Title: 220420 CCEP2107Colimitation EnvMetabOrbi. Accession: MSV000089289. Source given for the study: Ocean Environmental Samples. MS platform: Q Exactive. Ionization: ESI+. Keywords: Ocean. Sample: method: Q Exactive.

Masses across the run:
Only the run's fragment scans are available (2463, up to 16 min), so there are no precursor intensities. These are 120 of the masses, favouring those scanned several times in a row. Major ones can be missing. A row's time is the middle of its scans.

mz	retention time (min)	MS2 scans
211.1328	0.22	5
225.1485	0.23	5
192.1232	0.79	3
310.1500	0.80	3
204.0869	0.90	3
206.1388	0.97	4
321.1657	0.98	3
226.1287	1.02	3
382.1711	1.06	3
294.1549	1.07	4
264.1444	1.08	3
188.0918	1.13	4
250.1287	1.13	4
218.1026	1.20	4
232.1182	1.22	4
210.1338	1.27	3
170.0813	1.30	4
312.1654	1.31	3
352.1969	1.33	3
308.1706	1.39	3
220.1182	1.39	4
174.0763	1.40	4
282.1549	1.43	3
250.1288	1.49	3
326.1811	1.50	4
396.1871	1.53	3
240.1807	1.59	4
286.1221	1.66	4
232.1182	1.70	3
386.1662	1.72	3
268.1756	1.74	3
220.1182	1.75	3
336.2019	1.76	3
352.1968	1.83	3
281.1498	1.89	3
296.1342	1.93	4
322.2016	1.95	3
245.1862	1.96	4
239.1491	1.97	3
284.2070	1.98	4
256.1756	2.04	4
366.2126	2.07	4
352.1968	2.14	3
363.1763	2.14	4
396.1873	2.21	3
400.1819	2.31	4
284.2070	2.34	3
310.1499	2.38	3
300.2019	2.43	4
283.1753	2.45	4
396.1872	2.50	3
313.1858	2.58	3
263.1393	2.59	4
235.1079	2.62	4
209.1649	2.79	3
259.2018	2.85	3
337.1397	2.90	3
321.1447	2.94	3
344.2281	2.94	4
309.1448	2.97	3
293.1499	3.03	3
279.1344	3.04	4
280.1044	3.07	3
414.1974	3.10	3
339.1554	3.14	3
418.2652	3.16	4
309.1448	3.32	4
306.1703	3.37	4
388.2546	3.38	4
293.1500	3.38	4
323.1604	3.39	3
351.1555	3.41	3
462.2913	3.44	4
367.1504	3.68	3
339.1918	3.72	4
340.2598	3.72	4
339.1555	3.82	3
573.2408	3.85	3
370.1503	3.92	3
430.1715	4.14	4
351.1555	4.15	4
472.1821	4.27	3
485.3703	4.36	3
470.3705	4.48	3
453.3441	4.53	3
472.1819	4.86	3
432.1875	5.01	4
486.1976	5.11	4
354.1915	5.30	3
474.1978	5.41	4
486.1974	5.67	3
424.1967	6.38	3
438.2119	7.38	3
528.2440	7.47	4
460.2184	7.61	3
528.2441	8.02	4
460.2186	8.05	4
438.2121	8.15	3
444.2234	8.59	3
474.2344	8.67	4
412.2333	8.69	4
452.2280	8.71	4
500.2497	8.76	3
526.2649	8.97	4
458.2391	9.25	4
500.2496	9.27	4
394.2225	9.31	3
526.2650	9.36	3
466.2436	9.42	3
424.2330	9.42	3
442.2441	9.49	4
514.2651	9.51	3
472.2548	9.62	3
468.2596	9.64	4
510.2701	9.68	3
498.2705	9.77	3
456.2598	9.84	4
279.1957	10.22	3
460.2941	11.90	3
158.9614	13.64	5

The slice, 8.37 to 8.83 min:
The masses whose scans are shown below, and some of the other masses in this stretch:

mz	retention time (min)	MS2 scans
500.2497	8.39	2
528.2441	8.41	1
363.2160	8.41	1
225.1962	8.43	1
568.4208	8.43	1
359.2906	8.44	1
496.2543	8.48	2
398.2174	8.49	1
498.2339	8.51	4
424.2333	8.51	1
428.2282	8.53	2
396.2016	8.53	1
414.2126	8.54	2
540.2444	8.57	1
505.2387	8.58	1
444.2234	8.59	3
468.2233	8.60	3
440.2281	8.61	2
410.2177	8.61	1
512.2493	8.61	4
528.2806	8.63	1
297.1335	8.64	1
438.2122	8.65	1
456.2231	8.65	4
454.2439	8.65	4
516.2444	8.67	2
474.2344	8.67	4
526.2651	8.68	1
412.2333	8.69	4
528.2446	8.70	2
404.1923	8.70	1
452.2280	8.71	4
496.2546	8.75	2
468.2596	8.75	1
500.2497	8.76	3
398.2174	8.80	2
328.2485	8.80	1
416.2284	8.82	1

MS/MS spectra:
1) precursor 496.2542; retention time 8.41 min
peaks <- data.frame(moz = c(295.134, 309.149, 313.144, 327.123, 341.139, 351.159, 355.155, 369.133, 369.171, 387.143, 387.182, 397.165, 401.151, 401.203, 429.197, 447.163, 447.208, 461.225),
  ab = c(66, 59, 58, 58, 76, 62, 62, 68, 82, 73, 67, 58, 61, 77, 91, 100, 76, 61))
Ion C25H38NO9+, likely [M+NH4]+ of C25H34O9; structure open. Much of the strong signal is not assigned to this ion.

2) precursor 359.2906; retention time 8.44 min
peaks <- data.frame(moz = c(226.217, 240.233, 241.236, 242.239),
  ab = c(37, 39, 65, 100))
The ion is C19H39N2O4+. A better scan would help confirm this.

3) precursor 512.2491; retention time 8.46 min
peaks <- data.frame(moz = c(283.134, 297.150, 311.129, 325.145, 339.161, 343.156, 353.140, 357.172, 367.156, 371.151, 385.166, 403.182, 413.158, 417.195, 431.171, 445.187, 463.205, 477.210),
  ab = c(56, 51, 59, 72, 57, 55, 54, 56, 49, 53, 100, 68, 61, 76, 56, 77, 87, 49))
Ion C25H38NO10+, likely [M+NH4]+ of C25H34O10; structure open.

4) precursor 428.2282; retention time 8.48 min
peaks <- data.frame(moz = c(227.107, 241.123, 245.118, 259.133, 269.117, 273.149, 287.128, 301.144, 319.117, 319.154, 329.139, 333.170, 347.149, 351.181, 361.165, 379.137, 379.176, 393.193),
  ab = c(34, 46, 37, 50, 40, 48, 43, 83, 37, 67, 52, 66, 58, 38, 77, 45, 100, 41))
Ion C21H34NO8+, likely [M+NH4]+ of C21H30O8; structure open.
Fragment ions: 227.107 C15H15O2+; 301.144 C18H21O4+; 319.154 C18H23O5+; 329.139 C19H21O5+; 333.170 C19H25O5+; 347.149 C19H23O6+; 351.181 C19H27O6+ loss of C2H7NO2; 361.165 C20H25O6+; 379.176 C20H27O7+

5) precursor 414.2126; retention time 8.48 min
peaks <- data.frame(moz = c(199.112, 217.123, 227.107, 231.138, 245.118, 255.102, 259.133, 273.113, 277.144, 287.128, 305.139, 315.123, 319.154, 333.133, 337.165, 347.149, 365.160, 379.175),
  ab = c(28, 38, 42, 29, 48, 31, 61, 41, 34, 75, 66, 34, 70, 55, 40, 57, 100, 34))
Ion C20H32NO8+, likely [M+NH4]+ of C20H28O8; structure open.
Fragment ions: 199.112 C14H15O+; 217.123 C14H17O2+; 227.107 C15H15O2+; 231.138 C15H19O2+; 277.144 C16H21O4+; 287.128 C17H19O4+; 305.139 C17H21O5+; 315.123 C18H19O5+; 319.154 C18H23O5+; 333.133 C18H21O6+; 337.165 C18H25O6+ loss of C2H7NO2; 347.149 C19H23O6+; 365.160 C19H25O7+; 379.175 C20H27O7+ loss of H2O + NH3

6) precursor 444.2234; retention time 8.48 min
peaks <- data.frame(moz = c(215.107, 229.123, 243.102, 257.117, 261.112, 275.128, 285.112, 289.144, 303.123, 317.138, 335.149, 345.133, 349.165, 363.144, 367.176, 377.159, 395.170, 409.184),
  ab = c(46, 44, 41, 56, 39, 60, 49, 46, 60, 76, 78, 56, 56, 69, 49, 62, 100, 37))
Ion C21H34NO9+, likely [M+NH4]+ of C21H30O9; structure open.
Fragment ions: 215.107 C14H15O2+; 229.123 C15H17O2+; 243.102 C15H15O3+; 317.138 C18H21O5+; 335.149 C18H23O6+; 345.133 C19H21O6+; 349.165 C19H25O6+; 363.144 C19H23O7+; 367.176 C19H27O7+ loss of C2H7NO2; 395.170 C20H27O8+

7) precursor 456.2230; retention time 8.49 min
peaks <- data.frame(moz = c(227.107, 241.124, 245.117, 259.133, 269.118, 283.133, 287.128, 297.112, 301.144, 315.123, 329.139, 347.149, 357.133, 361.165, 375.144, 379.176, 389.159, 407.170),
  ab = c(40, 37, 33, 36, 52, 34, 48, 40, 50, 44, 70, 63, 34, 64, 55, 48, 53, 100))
Ion C22H34NO9+, likely [M+NH4]+ of C22H30O9; structure open.
Fragment ions: 227.107 C15H15O2+; 241.124 C16H17O2+; 245.117 C15H17O3+; 259.133 C16H19O3+; 329.139 C19H21O5+; 347.149 C19H23O6+; 357.133 C20H21O6+; 361.165 C20H25O6+; 375.144 C20H23O7+; 379.176 C20H27O7+ loss of C2H7NO2; 389.159 C21H25O7+; 407.170 C21H27O8+

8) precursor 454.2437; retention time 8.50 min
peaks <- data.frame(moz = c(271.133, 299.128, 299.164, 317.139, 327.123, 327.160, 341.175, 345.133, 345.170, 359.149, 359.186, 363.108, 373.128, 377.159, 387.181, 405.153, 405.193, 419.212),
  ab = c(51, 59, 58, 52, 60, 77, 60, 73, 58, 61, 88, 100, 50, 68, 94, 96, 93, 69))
Ion C23H36NO8+, likely [M+NH4]+ of C23H32O8; structure open.

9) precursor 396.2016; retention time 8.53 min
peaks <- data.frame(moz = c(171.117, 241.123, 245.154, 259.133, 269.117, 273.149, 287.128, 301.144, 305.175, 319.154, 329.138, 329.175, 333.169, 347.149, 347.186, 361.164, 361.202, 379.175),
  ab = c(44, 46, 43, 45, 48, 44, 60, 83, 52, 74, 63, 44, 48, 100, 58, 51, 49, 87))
Ion C20H30NO7+, likely [M+NH4]+ of C20H26O7; structure open.
Fragment ions: 171.117 C13H15+; 245.154 C16H21O2+; 259.133 C16H19O3+; 269.117 C17H17O3+; 273.149 C17H21O3+; 287.128 C17H19O4+; 301.144 C18H21O4+; 305.175 C18H25O4+ loss of C2H5NO3; 319.154 C18H23O5+ loss of C2H7NO2; 329.138 C19H21O5+; 333.169 C19H25O5+ loss of CH5NO2; 347.149 C19H23O6+; 379.175 C20H27O7+ loss of NH3

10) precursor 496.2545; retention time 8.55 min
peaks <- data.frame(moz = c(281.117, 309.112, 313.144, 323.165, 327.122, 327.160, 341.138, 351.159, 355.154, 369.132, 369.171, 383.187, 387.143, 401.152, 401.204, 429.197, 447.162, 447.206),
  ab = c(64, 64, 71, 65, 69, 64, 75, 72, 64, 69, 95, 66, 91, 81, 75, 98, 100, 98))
The ion is C25H38NO9+. A better scan would help confirm this.

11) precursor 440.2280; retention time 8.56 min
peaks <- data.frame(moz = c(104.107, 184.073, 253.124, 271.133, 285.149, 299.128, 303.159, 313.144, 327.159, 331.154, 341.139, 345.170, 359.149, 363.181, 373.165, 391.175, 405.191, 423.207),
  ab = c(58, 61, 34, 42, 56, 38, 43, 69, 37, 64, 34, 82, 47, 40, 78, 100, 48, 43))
Precursor loses H2O + NH3 to 405.191. Fragments with one fitting formula: 104.107 C5H14NO+. Commonly read as 104.107 (choline), though other structures fit. No formula scored well. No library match.

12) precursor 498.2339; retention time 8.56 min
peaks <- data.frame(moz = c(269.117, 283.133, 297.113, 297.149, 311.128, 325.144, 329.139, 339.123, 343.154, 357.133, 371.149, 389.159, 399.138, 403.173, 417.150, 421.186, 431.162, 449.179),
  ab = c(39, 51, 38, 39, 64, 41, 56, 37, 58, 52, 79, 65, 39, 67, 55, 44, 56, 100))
Ion C24H36NO10+, likely [M+NH4]+ of C24H32O10; structure open.

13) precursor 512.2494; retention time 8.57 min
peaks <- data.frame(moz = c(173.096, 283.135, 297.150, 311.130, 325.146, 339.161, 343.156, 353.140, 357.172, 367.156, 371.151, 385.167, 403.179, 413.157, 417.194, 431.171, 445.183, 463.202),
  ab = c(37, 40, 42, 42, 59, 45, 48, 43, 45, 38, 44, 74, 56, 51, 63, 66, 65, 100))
The ion is C25H38NO10+. A better scan would help confirm this.

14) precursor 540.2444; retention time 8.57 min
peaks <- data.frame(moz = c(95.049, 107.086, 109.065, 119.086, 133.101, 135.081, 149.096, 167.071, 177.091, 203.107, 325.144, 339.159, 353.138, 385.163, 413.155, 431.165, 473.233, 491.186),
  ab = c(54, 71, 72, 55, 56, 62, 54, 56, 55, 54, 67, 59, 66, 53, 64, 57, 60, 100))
Ion formula probably C26H38NO11+.
Fragment ions: 95.049 C6H7O+; 107.086 C8H11+; 109.065 C7H9O+; 119.086 C9H11+; 133.101 C10H13+; 135.081 C9H11O+; 149.096 C10H13O+; 167.071 C9H11O3+; 177.091 C11H13O2+; 203.107 C13H15O2+

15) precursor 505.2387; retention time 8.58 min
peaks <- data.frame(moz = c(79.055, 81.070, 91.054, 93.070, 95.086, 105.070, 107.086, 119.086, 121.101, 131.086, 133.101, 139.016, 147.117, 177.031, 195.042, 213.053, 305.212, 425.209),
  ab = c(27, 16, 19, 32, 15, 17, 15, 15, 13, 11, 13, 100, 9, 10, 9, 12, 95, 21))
Fragments with one fitting formula: 147.117 C11H15+, 133.101 C10H13+, 131.086 C10H11+, 121.101 C9H13+, 119.086 C9H11+, 107.086 C8H11+, 105.070 C8H9+, 95.086 C7H11+, 93.070 C7H9+, 91.054 C7H7+, 81.070 C6H9+, 79.055 C6H7+. Commonly read as 91.054 (benzyl or tropylium), though other structures fit. No formula scored well. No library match.

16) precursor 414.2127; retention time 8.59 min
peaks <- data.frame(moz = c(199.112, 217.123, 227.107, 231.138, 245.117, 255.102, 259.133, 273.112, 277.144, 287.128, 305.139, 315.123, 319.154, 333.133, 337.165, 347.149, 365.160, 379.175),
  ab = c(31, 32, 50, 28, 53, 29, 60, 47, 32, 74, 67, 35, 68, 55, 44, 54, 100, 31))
Ion C20H32NO8+, likely [M+NH4]+ of C20H28O8; structure open.
Fragment ions: 199.112 C14H15O+; 217.123 C14H17O2+; 227.107 C15H15O2+; 231.138 C15H19O2+; 277.144 C16H21O4+; 287.128 C17H19O4+; 305.139 C17H21O5+; 315.123 C18H19O5+; 319.154 C18H23O5+; 333.133 C18H21O6+; 337.165 C18H25O6+ loss of C2H7NO2; 347.149 C19H23O6+; 365.160 C19H25O7+; 379.175 C20H27O7+ loss of H2O + NH3

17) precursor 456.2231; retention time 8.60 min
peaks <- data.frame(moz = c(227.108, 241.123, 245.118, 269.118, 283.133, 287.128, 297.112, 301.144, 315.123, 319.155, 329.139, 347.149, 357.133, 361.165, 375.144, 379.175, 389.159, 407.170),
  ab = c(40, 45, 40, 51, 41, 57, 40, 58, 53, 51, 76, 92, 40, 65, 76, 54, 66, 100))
Ion C22H34NO9+, likely [M+NH4]+ of C22H30O9; structure open.
Fragment ions: 227.108 C15H15O2+; 241.123 C16H17O2+; 245.118 C15H17O3+; 319.155 C18H23O5+; 329.139 C19H21O5+; 347.149 C19H23O6+; 357.133 C20H21O6+; 361.165 C20H25O6+; 375.144 C20H23O7+; 379.175 C20H27O7+ loss of C2H7NO2; 389.159 C21H25O7+; 407.170 C21H27O8+

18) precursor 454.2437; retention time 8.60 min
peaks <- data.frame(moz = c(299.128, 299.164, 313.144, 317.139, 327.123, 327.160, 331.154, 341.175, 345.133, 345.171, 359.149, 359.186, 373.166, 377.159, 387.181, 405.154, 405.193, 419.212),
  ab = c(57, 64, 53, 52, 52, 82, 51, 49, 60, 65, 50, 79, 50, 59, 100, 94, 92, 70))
Ion C23H36NO8+, likely [M+NH4]+ of C23H32O8; structure open.

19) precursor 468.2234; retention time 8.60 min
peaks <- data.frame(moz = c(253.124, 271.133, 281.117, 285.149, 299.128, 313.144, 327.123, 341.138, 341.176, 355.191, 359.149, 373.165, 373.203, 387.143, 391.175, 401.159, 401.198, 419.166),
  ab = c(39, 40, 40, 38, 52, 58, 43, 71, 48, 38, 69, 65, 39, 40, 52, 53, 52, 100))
Ion C23H34NO9+, likely [M+NH4]+ of C23H30O9; structure open.
Fragment ions: 271.133 C17H19O3+; 285.149 C18H21O3+; 341.138 C20H21O5+; 341.176 C21H25O4+; 355.191 C22H27O4+; 359.149 C20H23O6+; 373.165 C21H25O6+; 387.143 C21H23O7+; 391.175 C21H27O7+ loss of C2H7NO2; 401.159 C22H25O7+

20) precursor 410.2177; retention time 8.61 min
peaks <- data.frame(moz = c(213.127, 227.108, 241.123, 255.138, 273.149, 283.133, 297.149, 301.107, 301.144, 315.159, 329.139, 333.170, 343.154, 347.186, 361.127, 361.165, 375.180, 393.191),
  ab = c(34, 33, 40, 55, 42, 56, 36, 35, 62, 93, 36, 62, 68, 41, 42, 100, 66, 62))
Ion C21H32NO7+, likely [M+NH4]+ of C21H28O7; structure open.
Fragment ions: 213.127 C15H17O+; 273.149 C17H21O3+; 283.133 C18H19O3+; 297.149 C19H21O3+; 301.144 C18H21O4+; 315.159 C19H23O4+; 329.139 C19H21O5+; 333.170 C19H25O5+ loss of C2H7NO2; 343.154 C20H23O5+; 347.186 C20H27O5+ loss of CH5NO2; 361.165 C20H25O6+; 375.180 C21H27O6+ loss of H2O + NH3; 393.191 C21H29O7+ loss of NH3

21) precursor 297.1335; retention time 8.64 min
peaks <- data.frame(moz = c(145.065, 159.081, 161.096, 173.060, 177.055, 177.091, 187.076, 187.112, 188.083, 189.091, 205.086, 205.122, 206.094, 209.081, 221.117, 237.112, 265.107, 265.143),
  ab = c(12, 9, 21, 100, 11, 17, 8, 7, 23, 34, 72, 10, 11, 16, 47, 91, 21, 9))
Ion C15H21O6+, likely [M+H]+ of C15H20O6; structure open.
Fragment ions: 145.065 C10H9O+; 159.081 C11H11O+; 161.096 C11H13O+; 177.055 C10H9O3+; 177.091 C11H13O2+; 187.076 C12H11O2+; 187.112 C13H15O+; 188.083 C12H12O2+•; 189.091 C12H13O2+; 205.086 C12H13O3+ loss of C3H8O3; 205.122 C13H17O2+ loss of C2H4O4; 206.094 C12H14O3+•; 209.081 C11H13O4+ loss of C4H8O2; 221.117 C13H17O3+ loss of C2H4O3; 237.112 C13H17O4+ loss of C2H4O2; 265.107 C14H17O5+ loss of CH4O

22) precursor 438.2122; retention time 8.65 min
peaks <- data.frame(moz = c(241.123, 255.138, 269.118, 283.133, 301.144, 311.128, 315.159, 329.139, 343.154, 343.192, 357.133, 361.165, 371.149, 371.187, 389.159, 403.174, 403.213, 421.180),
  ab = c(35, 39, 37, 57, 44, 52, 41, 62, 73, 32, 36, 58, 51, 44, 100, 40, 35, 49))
Ion C22H32NO8+, likely [M+NH4]+ of C22H28O8; structure open.
Fragment ions: 241.123 C16H17O2+; 255.138 C17H19O2+; 301.144 C18H21O4+; 311.128 C19H19O4+; 315.159 C19H23O4+; 329.139 C19H21O5+; 343.154 C20H23O5+; 343.192 C21H27O4+ loss of CH5NO4; 357.133 C20H21O6+; 361.165 C20H25O6+ loss of C2H7NO2; 371.149 C21H23O6+; 389.159 C21H25O7+; 403.174 C22H27O7+ loss of H2O + NH3

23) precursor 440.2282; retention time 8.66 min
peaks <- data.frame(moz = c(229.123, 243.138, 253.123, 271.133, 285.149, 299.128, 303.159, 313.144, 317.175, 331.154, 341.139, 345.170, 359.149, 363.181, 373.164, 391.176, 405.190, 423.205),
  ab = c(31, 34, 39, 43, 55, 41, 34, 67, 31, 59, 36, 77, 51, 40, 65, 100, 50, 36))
Ion C22H34NO8+, likely [M+NH4]+ of C22H30O8; structure open.
Fragment ions: 229.123 C15H17O2+; 243.138 C16H19O2+; 303.159 C18H23O4+; 313.144 C19H21O4+; 317.175 C19H25O4+; 331.154 C19H23O5+; 341.139 C20H21O5+; 345.170 C20H25O5+; 359.149 C20H23O6+; 363.181 C20H27O6+ loss of C2H7NO2; 373.164 C21H25O6+; 391.176 C21H27O7+

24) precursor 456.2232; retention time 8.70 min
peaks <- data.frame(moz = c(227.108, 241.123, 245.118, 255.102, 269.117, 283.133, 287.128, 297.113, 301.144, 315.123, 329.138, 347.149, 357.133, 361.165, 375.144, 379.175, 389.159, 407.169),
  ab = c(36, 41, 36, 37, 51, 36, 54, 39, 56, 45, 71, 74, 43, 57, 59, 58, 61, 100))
Ion C22H34NO9+, likely [M+NH4]+ of C22H30O9; structure open.
Fragment ions: 241.123 C16H17O2+; 245.118 C15H17O3+; 329.138 C19H21O5+; 347.149 C19H23O6+; 357.133 C20H21O6+; 361.165 C20H25O6+; 375.144 C20H23O7+; 379.175 C20H27O7+ loss of C2H7NO2; 389.159 C21H25O7+; 407.169 C21H27O8+

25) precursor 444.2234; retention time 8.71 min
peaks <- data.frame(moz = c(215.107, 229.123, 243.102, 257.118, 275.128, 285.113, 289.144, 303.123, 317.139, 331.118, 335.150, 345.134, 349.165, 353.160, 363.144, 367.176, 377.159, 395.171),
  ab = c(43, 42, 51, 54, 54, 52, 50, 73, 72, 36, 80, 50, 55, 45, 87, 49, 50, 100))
Ion C21H34NO9+, likely [M+NH4]+ of C21H30O9; structure open.
Fragment ions: 215.107 C14H15O2+; 229.123 C15H17O2+; 243.102 C15H15O3+; 317.139 C18H21O5+; 331.118 C18H19O6+; 335.150 C18H23O6+; 345.134 C19H21O6+; 349.165 C19H25O6+; 353.160 C18H25O7+ loss of C3H9NO2; 363.144 C19H23O7+; 367.176 C19H27O7+ loss of C2H7NO2; 377.159 C20H25O7+; 395.171 C20H27O8+

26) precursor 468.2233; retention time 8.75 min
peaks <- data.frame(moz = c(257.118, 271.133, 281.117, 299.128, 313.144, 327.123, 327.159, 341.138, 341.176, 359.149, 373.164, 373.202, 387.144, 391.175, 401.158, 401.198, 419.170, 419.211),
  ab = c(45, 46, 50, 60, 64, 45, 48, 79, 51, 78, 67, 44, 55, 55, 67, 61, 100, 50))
Ion C23H34NO9+, likely [M+NH4]+ of C23H30O9; structure open.
Fragment ions: 257.118 C16H17O3+; 271.133 C17H19O3+; 327.159 C20H23O4+; 341.138 C20H21O5+; 341.176 C21H25O4+; 359.149 C20H23O6+; 373.164 C21H25O6+; 373.202 C22H29O5+ loss of CH5NO4; 387.144 C21H23O7+; 391.175 C21H27O7+ loss of C2H7NO2; 419.170 C22H27O8+

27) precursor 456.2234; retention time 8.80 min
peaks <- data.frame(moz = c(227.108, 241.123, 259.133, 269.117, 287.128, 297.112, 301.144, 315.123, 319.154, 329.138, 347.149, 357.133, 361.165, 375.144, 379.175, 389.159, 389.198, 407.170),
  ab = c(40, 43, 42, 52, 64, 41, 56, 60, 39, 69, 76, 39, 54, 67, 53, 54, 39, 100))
Ion C22H34NO9+, likely [M+NH4]+ of C22H30O9; structure open.
Fragment ions: 227.108 C15H15O2+; 241.123 C16H17O2+; 259.133 C16H19O3+; 319.154 C18H23O5+; 329.138 C19H21O5+; 347.149 C19H23O6+; 357.133 C20H21O6+; 361.165 C20H25O6+; 375.144 C20H23O7+; 379.175 C20H27O7+ loss of C2H7NO2; 407.170 C21H27O8+

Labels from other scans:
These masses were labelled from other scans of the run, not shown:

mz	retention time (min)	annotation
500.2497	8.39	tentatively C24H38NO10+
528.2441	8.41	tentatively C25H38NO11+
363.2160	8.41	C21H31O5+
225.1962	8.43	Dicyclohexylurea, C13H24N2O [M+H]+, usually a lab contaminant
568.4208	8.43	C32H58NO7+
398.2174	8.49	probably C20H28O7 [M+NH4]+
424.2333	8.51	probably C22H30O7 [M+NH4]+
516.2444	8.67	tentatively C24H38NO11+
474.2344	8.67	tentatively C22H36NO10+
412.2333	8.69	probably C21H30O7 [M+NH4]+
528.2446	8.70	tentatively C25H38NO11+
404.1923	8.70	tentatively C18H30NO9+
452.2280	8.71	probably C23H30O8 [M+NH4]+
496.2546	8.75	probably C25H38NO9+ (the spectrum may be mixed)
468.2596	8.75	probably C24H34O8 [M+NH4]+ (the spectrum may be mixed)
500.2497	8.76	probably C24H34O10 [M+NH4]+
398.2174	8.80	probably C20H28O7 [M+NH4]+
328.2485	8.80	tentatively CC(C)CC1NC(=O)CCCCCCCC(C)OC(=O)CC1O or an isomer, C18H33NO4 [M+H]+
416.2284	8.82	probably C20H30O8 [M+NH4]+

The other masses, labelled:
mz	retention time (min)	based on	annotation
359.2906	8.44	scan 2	probably C19H39N2O4+
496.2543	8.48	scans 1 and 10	probably C25H34O9 [M+NH4]+ (the spectrum may be mixed)
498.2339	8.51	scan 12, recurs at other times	probably C24H32O10 [M+NH4]+ (perhaps background, or a peak's tail)
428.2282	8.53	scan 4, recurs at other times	probably C21H30O8 [M+NH4]+ (perhaps background, or a peak's tail)
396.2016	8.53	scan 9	probably C20H26O7 [M+NH4]+
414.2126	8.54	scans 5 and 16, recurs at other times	probably C20H28O8 [M+NH4]+ (perhaps background, or a peak's tail)
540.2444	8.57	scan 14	tentatively C26H38NO11+
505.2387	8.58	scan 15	not assigned
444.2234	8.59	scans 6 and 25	probably C21H30O9 [M+NH4]+
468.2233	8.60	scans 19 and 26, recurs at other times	probably C23H30O9 [M+NH4]+ (perhaps background, or a peak's tail)
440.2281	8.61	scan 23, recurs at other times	probably C22H30O8 [M+NH4]+ (perhaps background, or a peak's tail)
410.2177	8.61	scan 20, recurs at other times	probably C21H28O7 [M+NH4]+ (perhaps background, or a peak's tail)
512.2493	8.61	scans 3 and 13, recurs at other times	probably C25H34O10 [M+NH4]+ (perhaps background, or a peak's tail)
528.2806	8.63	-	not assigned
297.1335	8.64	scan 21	probably C15H20O6 [M+H]+
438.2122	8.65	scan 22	probably C22H28O8 [M+NH4]+
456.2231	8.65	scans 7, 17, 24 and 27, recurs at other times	probably C22H30O9 [M+NH4]+ (perhaps background, or a peak's tail)
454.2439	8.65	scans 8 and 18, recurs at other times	probably C23H32O8 [M+NH4]+ (perhaps background, or a peak's tail)
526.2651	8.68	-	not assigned